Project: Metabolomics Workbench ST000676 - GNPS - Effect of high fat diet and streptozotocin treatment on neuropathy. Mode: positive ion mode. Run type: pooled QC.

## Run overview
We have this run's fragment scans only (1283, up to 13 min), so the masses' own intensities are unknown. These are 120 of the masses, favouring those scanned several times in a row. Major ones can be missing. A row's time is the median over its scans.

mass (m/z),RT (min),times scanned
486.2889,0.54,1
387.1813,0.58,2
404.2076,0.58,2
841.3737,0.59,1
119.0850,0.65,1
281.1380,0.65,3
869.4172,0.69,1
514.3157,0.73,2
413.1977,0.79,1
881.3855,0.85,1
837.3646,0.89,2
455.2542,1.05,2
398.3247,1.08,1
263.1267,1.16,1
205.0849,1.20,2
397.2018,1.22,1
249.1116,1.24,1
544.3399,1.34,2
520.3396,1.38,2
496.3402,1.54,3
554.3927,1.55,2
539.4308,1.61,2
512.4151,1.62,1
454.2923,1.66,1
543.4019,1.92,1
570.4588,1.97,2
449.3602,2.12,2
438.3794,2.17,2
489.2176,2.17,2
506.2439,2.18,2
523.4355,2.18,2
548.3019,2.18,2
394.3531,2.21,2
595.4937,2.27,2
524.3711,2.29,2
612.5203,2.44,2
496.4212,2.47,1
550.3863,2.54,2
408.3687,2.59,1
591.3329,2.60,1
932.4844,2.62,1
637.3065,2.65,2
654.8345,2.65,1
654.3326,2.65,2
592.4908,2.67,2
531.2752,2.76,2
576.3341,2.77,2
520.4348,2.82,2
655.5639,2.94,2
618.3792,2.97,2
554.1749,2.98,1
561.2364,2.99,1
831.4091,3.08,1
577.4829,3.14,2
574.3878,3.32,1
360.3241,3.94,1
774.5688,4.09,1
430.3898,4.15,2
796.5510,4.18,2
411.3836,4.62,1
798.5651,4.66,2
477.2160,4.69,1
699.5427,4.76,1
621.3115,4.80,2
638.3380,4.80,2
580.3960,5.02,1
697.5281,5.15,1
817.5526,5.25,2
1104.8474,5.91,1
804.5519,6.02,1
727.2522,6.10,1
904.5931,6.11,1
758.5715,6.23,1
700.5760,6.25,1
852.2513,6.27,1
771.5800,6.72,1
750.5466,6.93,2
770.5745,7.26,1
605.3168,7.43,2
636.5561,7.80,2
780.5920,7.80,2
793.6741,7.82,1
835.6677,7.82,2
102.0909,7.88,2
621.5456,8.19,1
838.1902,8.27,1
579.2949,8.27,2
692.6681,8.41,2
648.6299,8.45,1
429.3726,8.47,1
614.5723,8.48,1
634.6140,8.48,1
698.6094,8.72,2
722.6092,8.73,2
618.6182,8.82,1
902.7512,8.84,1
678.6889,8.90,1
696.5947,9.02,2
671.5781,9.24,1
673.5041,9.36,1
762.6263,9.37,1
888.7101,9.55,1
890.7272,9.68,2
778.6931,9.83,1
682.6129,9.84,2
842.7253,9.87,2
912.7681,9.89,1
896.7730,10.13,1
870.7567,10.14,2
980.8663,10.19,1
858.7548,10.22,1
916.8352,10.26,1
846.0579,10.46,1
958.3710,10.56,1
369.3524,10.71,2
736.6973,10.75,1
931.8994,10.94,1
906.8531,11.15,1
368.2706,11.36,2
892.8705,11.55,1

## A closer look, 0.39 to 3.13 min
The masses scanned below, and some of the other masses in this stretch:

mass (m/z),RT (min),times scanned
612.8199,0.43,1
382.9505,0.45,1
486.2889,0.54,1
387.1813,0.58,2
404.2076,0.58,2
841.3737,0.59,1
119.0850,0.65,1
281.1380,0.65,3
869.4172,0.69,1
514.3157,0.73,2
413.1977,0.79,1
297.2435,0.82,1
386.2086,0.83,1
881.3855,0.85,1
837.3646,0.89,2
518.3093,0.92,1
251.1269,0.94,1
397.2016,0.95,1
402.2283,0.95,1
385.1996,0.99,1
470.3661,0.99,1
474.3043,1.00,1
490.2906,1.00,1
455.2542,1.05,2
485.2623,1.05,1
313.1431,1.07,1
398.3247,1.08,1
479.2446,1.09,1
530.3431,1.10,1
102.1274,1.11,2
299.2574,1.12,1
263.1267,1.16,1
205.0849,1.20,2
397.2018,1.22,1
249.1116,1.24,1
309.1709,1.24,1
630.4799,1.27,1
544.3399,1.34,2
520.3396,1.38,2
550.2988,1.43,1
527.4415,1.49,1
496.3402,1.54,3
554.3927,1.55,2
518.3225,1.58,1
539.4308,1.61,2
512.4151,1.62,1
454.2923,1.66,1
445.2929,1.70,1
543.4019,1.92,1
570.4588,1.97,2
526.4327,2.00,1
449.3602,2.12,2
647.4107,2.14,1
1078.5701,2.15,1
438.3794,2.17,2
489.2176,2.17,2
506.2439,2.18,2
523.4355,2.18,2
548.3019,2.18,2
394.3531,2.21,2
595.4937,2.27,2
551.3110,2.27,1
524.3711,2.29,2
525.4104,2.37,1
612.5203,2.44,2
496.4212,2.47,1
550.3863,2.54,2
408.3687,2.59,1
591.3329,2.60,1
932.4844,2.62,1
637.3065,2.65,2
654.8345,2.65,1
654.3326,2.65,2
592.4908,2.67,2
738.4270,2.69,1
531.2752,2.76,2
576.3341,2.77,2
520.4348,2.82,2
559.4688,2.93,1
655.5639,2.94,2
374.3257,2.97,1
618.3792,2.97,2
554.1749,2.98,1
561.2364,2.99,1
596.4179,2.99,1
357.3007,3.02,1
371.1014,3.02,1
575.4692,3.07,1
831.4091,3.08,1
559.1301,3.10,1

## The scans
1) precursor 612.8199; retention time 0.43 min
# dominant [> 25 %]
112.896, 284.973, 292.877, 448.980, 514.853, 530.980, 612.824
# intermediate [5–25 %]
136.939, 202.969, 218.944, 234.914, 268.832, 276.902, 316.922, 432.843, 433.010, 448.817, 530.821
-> Likely inorganic or metal-containing ion. (p = 0.80)

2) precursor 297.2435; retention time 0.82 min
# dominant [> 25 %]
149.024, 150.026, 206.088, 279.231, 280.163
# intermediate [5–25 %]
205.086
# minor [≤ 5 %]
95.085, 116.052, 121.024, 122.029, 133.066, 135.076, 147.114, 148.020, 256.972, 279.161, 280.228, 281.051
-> Tentative composition C18H33O3+. Another ion of the same compound would help confirm this. Much of the strong signal is not assigned to this ion.

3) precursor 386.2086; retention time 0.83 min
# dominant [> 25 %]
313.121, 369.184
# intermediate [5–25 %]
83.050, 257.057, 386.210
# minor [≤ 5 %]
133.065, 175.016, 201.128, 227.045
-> Tentative composition C19H33NO5P+. (p = 0.57).
Peak formulas, by exact mass: m/z 83.050 C5H7O+ | m/z 175.016 C6H8O4P+ | m/z 257.057 C11H14O5P+ (C8H19N lost) | m/z 313.121 C15H22O5P+ (C4H11N lost) | m/z 369.184 C19H30O5P+ (NH3 lost) | m/z 386.210 precursor

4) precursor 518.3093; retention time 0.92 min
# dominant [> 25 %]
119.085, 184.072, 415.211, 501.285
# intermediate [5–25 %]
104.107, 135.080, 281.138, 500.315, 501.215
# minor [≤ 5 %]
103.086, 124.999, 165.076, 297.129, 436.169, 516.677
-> Low-mass fragments fit 119.085 C9H11+, 104.107 C5H14NO+. Ranked ion formulas (unconfirmed): C27H45NNaO7+ 0.32; C29H44NO7+ 0.25. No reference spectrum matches.

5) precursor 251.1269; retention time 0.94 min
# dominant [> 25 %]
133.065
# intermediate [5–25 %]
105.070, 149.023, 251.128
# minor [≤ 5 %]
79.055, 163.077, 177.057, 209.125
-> Likely formula C14H18O4 ([M+H]+, ion C14H19O4+). (p = 0.81). Class: Benzene and substituted derivatives.
Peak formulas, by exact mass: m/z 105.070 C8H9+ (C6H10O4 lost) | m/z 133.065 C9H9O+ (C5H10O3 lost) | m/z 149.023 C8H5O3+ (C6H14O lost) | m/z 251.128 precursor

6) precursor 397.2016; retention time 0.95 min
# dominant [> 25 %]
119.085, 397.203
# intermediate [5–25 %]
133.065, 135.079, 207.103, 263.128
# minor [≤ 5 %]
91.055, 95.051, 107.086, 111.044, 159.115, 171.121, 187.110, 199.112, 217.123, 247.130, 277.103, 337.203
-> Ion formula C24H29O5+; adduct and structure open. (p = 0.94).
Structure candidates for C24H30O6 [M+H-H2O]+, most likely first: Dimethyldibenzylidene sorbitol, Cc1ccc(C2OC3COC(c4ccc(C)c(C)c4)OC3C(C(O)CO)O2)cc1C: 0.21 | Cc1ccc(C)c(C2OC3COC(c4cc(C)ccc4C)OC3C(C(O)CO)O2)c1: 0.04 | something else: 0.75
Peak formulas, by exact mass: m/z 119.085 C9H11+ | m/z 133.065 C9H9O+ | m/z 135.079 C9H11O+ | m/z 199.112 C14H15O+ (C10H14O4 lost) | m/z 263.128 C15H19O4+ (C9H10O lost) | m/z 397.203 precursor

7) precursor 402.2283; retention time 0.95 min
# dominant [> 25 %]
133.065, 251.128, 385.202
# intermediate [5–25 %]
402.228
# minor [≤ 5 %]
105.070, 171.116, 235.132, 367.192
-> Tentative composition C23H32NO5+. (p = 0.67).
Peak formulas, by exact mass: m/z 133.065 C9H9O+ | m/z 235.132 C14H19O3+ (C9H13NO2 lost) | m/z 251.128 C14H19O4+ (C9H13NO lost) | m/z 385.202 C23H29O5+ (NH3 lost) | m/z 402.228 precursor

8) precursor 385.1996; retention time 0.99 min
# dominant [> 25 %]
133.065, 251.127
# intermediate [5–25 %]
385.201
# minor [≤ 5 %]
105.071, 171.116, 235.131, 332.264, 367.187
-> Likely formula C23H28O5 ([M+H]+, ion C23H29O5+). (p = 0.86).
Peak formulas, by exact mass: m/z 133.065 C9H9O+ | m/z 251.127 C14H19O4+ (C9H10O lost) | m/z 385.201 precursor

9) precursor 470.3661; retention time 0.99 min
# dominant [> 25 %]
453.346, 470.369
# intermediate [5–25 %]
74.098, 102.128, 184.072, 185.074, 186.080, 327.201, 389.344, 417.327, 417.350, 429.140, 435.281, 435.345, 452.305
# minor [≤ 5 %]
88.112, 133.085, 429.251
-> Low-mass fragments fit 102.128 C6H16N+, 88.112 C5H14N+. Formula: undetermined. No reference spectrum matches.

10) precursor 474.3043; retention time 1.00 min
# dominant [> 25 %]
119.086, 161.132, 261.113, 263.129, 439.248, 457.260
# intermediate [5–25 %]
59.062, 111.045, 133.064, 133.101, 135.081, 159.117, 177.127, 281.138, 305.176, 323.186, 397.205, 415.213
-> Low-mass fragments fit 161.132 C12H17+, 159.117 C12H15+, 133.101 C10H13+, 119.086 C9H11+, 111.045 C6H7O2+. Formula: undetermined. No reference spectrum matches.

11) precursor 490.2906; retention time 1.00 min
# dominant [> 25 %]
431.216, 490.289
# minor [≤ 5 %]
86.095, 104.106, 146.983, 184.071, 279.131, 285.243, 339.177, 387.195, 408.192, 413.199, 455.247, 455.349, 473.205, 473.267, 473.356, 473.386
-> A weak lead: LPC 14:0, C22H46NO7P, [M+Na]+. (p = 0.50).
Peak formulas, by exact mass: m/z 104.106 C5H14NO+ | m/z 285.243 C17H33O3+ | m/z 431.216 C19H37NaO7P+ (C3H9N lost) | m/z 473.267 C22H43NaO7P+ (NH3 lost) | m/z 490.289 precursor

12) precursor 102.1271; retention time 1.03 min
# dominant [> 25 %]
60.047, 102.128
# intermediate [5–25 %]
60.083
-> Tentative composition C6H16N+.

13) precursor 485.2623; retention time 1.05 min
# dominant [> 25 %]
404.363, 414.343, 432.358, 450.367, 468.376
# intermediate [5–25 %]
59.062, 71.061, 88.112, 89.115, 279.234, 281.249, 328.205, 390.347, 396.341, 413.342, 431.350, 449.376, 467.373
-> Low-mass fragments fit 88.112 C5H14N+, 71.061 C3H7N2+. Formula: undetermined. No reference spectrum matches.

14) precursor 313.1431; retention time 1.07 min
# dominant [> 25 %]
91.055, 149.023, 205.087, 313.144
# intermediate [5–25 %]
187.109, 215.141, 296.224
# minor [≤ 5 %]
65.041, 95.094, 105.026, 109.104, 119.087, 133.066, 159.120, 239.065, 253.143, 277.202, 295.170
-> Likely Benzyl butyl phthalate, CCCCOC(=O)c1ccccc1C(=O)OCc1ccccc1 or a close isomer (C19H20O4, [M+H]+). (p = 0.70). Class: Benzene and substituted derivatives.
Peak formulas, by exact mass: m/z 91.055 C7H7+ | m/z 149.023 C8H5O3+ (C11H16O lost) | m/z 205.087 C12H13O3+ (C7H8O lost) | m/z 313.144 precursor

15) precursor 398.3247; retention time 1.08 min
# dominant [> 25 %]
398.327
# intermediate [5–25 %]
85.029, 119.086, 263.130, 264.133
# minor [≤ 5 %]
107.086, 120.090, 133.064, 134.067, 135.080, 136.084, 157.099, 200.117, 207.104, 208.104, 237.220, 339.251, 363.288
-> Tentative composition C23H44NO4+.

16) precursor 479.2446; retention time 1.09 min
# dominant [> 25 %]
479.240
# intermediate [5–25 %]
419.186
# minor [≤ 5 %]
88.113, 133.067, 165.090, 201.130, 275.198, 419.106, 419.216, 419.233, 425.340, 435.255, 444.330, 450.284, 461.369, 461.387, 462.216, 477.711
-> Tentative composition C27H36NaO6+. This scan alone may not settle the call.

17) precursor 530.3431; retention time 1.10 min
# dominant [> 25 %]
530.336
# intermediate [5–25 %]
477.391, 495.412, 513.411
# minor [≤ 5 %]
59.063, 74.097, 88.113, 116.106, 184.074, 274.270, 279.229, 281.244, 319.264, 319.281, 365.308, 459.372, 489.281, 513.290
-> Low-mass fragments fit 88.113 C5H14N+, 74.097 C4H12N+. Formula: undetermined. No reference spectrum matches.

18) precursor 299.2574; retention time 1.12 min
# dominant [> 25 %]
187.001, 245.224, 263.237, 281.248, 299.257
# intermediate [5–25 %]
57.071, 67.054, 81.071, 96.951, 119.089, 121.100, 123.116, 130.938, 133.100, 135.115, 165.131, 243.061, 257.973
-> Likely formula C18H34O3 ([M+H]+, ion C18H35O3+). This scan alone may not settle the call. (p = 0.73).
Structure candidates for C18H34O3 [M+H]+, most likely first: 10-Oxooctadecanoic acid, CCCCCCCCC(=O)CCCCCCCCC(=O)O: 0.10 | 12-Oxooctadecanoic acid, CCCCCCC(=O)CCCCCCCCCCC(=O)O: 0.06 | 4-Oxooctadecanoic acid, CCCCCCCCCCCCCCC(=O)CCC(=O)O: 0.03 | something else: 0.81
Peak formulas, by exact mass: m/z 67.054 C5H7+ | m/z 133.100 C10H13+ | m/z 263.237 C18H31O+ (2 H2O lost) | m/z 281.248 C18H33O2+ (H2O lost) | m/z 299.257 precursor

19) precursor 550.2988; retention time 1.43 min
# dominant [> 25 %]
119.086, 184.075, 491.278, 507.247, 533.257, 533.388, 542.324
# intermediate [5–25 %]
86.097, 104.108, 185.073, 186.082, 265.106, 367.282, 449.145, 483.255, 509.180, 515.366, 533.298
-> Low-mass fragments fit 119.086 C9H11+, 86.097 C5H12N+. Formula: undetermined. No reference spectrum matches.

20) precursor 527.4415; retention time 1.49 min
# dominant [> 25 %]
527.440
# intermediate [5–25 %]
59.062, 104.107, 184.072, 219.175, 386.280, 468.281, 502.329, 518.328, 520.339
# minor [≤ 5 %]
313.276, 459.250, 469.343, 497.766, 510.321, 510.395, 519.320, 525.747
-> Low-mass fragments fit 104.107 C5H14NO+. Formula: undetermined. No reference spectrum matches.

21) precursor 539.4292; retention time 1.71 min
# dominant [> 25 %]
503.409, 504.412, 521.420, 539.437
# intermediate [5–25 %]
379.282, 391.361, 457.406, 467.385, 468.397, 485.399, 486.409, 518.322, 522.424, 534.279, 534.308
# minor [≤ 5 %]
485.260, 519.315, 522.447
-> Ranked ion formulas (unconfirmed): C32H59O6+ 0.65. The first would be C32H58O6 as [M+H]+. Under C32H59O6+: fragments: 521.420 C32H57O5+, 503.409 C32H55O4+, 485.399 C32H53O3+, 457.406 C31H53O2+, 379.282 C23H39O4+. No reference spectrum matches.

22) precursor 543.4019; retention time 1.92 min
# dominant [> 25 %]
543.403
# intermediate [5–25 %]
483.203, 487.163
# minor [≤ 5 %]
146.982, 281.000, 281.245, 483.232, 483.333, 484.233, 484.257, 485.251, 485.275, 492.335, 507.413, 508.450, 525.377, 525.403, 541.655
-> Tentative composition C32H56NaO5+. Another ion of the same compound would help confirm this.

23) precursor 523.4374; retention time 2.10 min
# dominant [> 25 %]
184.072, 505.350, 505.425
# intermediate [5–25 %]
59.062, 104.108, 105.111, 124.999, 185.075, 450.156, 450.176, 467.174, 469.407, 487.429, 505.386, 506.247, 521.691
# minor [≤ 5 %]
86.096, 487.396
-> Neutral losses: H2O to 505.425. Low-mass fragments fit 104.108 C5H14NO+. Formula: undetermined. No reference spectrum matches.

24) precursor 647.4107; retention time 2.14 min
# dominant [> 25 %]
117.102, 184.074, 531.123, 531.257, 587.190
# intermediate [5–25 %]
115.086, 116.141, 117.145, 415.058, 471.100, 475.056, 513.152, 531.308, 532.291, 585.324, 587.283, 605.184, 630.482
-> Low-mass fragments fit 117.102 C5H13N2O+, 115.086 C5H11N2O+. Formula: undetermined. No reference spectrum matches.

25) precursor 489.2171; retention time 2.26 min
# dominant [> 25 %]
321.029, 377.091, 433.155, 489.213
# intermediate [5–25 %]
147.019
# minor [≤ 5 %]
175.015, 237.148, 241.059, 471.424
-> Tentative composition C23H39O7P2+. Another ion of the same compound would help confirm this. (p = 0.80).
Peak formulas, by exact mass: m/z 321.029 C11H15O7P2+ (C12H24 lost) | m/z 377.091 C15H23O7P2+ (C8H16 lost) | m/z 433.155 C19H31O7P2+ (C4H8 lost) | m/z 489.213 precursor

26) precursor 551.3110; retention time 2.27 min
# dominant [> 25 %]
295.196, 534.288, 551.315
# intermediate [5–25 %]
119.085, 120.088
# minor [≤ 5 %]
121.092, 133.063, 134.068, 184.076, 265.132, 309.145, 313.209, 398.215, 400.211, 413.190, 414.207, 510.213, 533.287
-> Formula: undetermined. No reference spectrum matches.

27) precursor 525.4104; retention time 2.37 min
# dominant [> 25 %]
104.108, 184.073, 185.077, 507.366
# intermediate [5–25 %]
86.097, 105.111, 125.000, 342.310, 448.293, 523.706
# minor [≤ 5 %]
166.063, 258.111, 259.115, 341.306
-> Low-mass fragments fit 104.108 C5H14NO+, 86.097 C5H12N+. Formula: undetermined. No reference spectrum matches.

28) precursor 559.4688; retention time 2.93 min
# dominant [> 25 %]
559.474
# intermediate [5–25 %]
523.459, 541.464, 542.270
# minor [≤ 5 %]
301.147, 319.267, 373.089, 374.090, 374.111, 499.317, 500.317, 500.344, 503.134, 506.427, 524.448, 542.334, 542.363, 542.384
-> Formula: undetermined. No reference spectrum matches.

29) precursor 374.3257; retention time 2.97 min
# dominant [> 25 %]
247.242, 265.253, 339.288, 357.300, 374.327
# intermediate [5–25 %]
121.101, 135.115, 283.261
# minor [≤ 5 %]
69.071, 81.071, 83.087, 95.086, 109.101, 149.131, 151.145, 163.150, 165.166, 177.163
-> [M+NH4]+ of MG 18:1, C21H40O4. (p = 0.91).
Peak formulas, by exact mass: m/z 95.086 C7H11+ | m/z 109.101 C8H13+ | m/z 121.101 C9H13+ | m/z 149.131 C11H17+ | m/z 247.242 C18H31+ | m/z 265.253 C18H33O+ | m/z 339.288 C21H39O3+ (H2O + NH3 lost) | m/z 357.300 C21H41O4+ (NH3 lost) | m/z 374.327 precursor

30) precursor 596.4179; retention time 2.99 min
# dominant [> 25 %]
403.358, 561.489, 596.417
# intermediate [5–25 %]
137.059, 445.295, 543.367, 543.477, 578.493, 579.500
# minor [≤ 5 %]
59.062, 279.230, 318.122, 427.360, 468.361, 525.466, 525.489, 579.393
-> Tentative composition C33H58NO8+. This scan alone may not settle the call.

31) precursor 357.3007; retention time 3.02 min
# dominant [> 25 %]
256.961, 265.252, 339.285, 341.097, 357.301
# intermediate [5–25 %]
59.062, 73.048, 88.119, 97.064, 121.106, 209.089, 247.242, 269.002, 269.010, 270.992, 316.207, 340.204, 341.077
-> Appears at about the same time as scan 29, and the two masses fit one molecule, C21H40O4, as [M+NH4]+ there and [M+H]+ here. That would make the ion C21H41O4+.

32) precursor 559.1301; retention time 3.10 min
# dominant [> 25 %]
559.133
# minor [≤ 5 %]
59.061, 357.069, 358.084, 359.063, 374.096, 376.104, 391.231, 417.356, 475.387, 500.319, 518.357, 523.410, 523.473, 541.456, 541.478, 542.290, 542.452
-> Low-mass fragments fit 59.061 C2H7N2+. Formula: undetermined. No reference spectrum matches.

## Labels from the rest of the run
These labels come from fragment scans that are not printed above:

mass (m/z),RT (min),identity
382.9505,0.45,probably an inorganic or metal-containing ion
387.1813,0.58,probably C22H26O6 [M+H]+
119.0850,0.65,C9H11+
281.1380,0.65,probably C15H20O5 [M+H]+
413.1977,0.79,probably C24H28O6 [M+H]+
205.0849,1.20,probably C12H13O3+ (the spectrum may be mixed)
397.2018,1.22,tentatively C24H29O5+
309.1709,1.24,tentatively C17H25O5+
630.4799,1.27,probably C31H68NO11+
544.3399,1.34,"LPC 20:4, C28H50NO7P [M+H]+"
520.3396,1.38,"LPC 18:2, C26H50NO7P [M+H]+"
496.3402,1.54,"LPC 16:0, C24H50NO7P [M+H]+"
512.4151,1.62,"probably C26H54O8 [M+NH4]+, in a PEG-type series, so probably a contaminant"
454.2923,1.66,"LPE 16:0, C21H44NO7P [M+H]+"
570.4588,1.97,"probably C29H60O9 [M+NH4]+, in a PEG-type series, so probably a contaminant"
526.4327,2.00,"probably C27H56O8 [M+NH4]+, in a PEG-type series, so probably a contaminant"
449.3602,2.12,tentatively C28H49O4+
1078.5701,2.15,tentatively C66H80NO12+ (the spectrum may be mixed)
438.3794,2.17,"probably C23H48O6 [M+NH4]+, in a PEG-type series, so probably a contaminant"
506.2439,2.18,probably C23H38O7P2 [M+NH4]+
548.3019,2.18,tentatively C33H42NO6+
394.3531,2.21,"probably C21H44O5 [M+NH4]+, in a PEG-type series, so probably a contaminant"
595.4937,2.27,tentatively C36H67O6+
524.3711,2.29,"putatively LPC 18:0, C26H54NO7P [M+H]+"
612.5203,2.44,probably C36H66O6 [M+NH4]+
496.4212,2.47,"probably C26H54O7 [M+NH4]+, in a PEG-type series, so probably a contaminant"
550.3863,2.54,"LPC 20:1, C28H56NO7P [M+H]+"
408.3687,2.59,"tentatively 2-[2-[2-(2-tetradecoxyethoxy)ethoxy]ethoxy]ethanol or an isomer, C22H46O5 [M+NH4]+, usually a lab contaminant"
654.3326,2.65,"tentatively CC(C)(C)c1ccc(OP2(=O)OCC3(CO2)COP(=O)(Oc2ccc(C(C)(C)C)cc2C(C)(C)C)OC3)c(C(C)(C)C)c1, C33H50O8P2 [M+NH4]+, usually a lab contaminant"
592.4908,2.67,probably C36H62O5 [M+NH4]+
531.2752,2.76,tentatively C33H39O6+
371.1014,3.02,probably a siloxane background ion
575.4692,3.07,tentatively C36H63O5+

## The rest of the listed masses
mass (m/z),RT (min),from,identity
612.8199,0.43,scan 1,probably an inorganic or metal-containing ion
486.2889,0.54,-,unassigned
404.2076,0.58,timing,probably [M+NH4]+ of the molecule that gives 387.1813 (C22H26O6)
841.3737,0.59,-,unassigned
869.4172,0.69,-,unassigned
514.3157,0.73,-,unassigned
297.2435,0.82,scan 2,tentatively C18H33O3+ (the spectrum may be mixed)
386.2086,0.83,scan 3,tentatively C19H33NO5P+
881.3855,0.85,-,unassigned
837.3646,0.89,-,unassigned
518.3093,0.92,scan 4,unassigned
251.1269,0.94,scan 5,probably C14H18O4 [M+H]+
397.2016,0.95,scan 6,C24H29O5+
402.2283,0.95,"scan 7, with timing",probably [M+NH4]+ of the molecule that gives 385.1996 (C23H28O5)
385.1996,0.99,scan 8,probably C23H28O5 [M+H]+
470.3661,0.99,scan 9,unassigned
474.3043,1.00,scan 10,unassigned
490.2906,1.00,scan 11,"tentatively LPC 14:0, C22H46NO7P [M+Na]+"
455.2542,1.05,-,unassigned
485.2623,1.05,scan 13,unassigned
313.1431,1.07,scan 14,"likely Benzyl butyl phthalate or an isomer, C19H20O4 [M+H]+, usually a lab contaminant"
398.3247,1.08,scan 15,tentatively C23H44NO4+
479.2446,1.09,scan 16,tentatively C27H36NaO6+
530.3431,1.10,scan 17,unassigned
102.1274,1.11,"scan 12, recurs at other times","tentatively C6H16N+ (perhaps background, or a peak's tail)"
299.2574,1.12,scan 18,probably C18H34O3 [M+H]+
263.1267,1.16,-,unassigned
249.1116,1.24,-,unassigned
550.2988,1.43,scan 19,unassigned
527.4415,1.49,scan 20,unassigned
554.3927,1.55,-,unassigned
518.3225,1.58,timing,probably [M+Na]+ of the molecule that gives 496.3402 (LPC 16:0)
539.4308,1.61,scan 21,unassigned
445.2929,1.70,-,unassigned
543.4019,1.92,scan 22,tentatively C32H56NaO5+
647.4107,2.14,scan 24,unassigned
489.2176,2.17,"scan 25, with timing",probably [M+H]+ of the molecule that gives 506.2439 (C23H38O7P2)
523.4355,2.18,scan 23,unassigned
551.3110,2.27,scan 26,unassigned
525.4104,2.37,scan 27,unassigned
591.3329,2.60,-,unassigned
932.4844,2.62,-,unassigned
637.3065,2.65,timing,"probably [M+H]+ of the molecule that gives 654.3326 (C33H50O8P2), usually a lab contaminant"
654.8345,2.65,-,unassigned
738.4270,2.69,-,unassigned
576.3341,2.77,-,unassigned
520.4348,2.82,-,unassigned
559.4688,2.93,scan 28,unassigned
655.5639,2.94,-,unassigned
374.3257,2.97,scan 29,"MG 18:1, C21H40O4 [M+NH4]+"
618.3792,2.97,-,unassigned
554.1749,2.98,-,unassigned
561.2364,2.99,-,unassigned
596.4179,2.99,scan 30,tentatively C33H58NO8+
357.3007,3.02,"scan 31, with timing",probably [M+H]+ of the molecule that gives 374.3257 (MG 18:1)
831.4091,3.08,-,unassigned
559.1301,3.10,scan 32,unassigned

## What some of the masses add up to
- At 0.58 min, 2 masses probably come from one molecule, C22H26O6: 387.1813 [M+H]+ and 404.2076 [M+NH4]+.
- At 0.99 min, 2 masses probably come from one molecule, C23H28O5: 385.1996 [M+H]+ and 402.2283 [M+NH4]+.
- At 1.54 min, 2 masses probably come from one molecule, LPC 16:0 (C24H50NO7P): 496.3402 [M+H]+ and 518.3225 [M+Na]+.
- At 2.18 min, 2 masses probably come from one molecule, C23H38O7P2: 506.2439 [M+NH4]+ and 489.2176 [M+H]+.
- At 2.65 min, 2 masses probably come from one molecule, tentatively CC(C)(C)c1ccc(OP2(=O)OCC3(CO2)COP(=O)(Oc2ccc(C(C)(C)C)cc2C(C)(C)C)OC3)c(C(C)(C)C)c1 (C33H50O8P2), usually a lab contaminant: 654.3326 [M+NH4]+ and 637.3065 [M+H]+.
- At 2.97 min, 2 masses probably come from one molecule, MG 18:1 (C21H40O4): 374.3257 [M+NH4]+ and 357.3007 [M+H]+.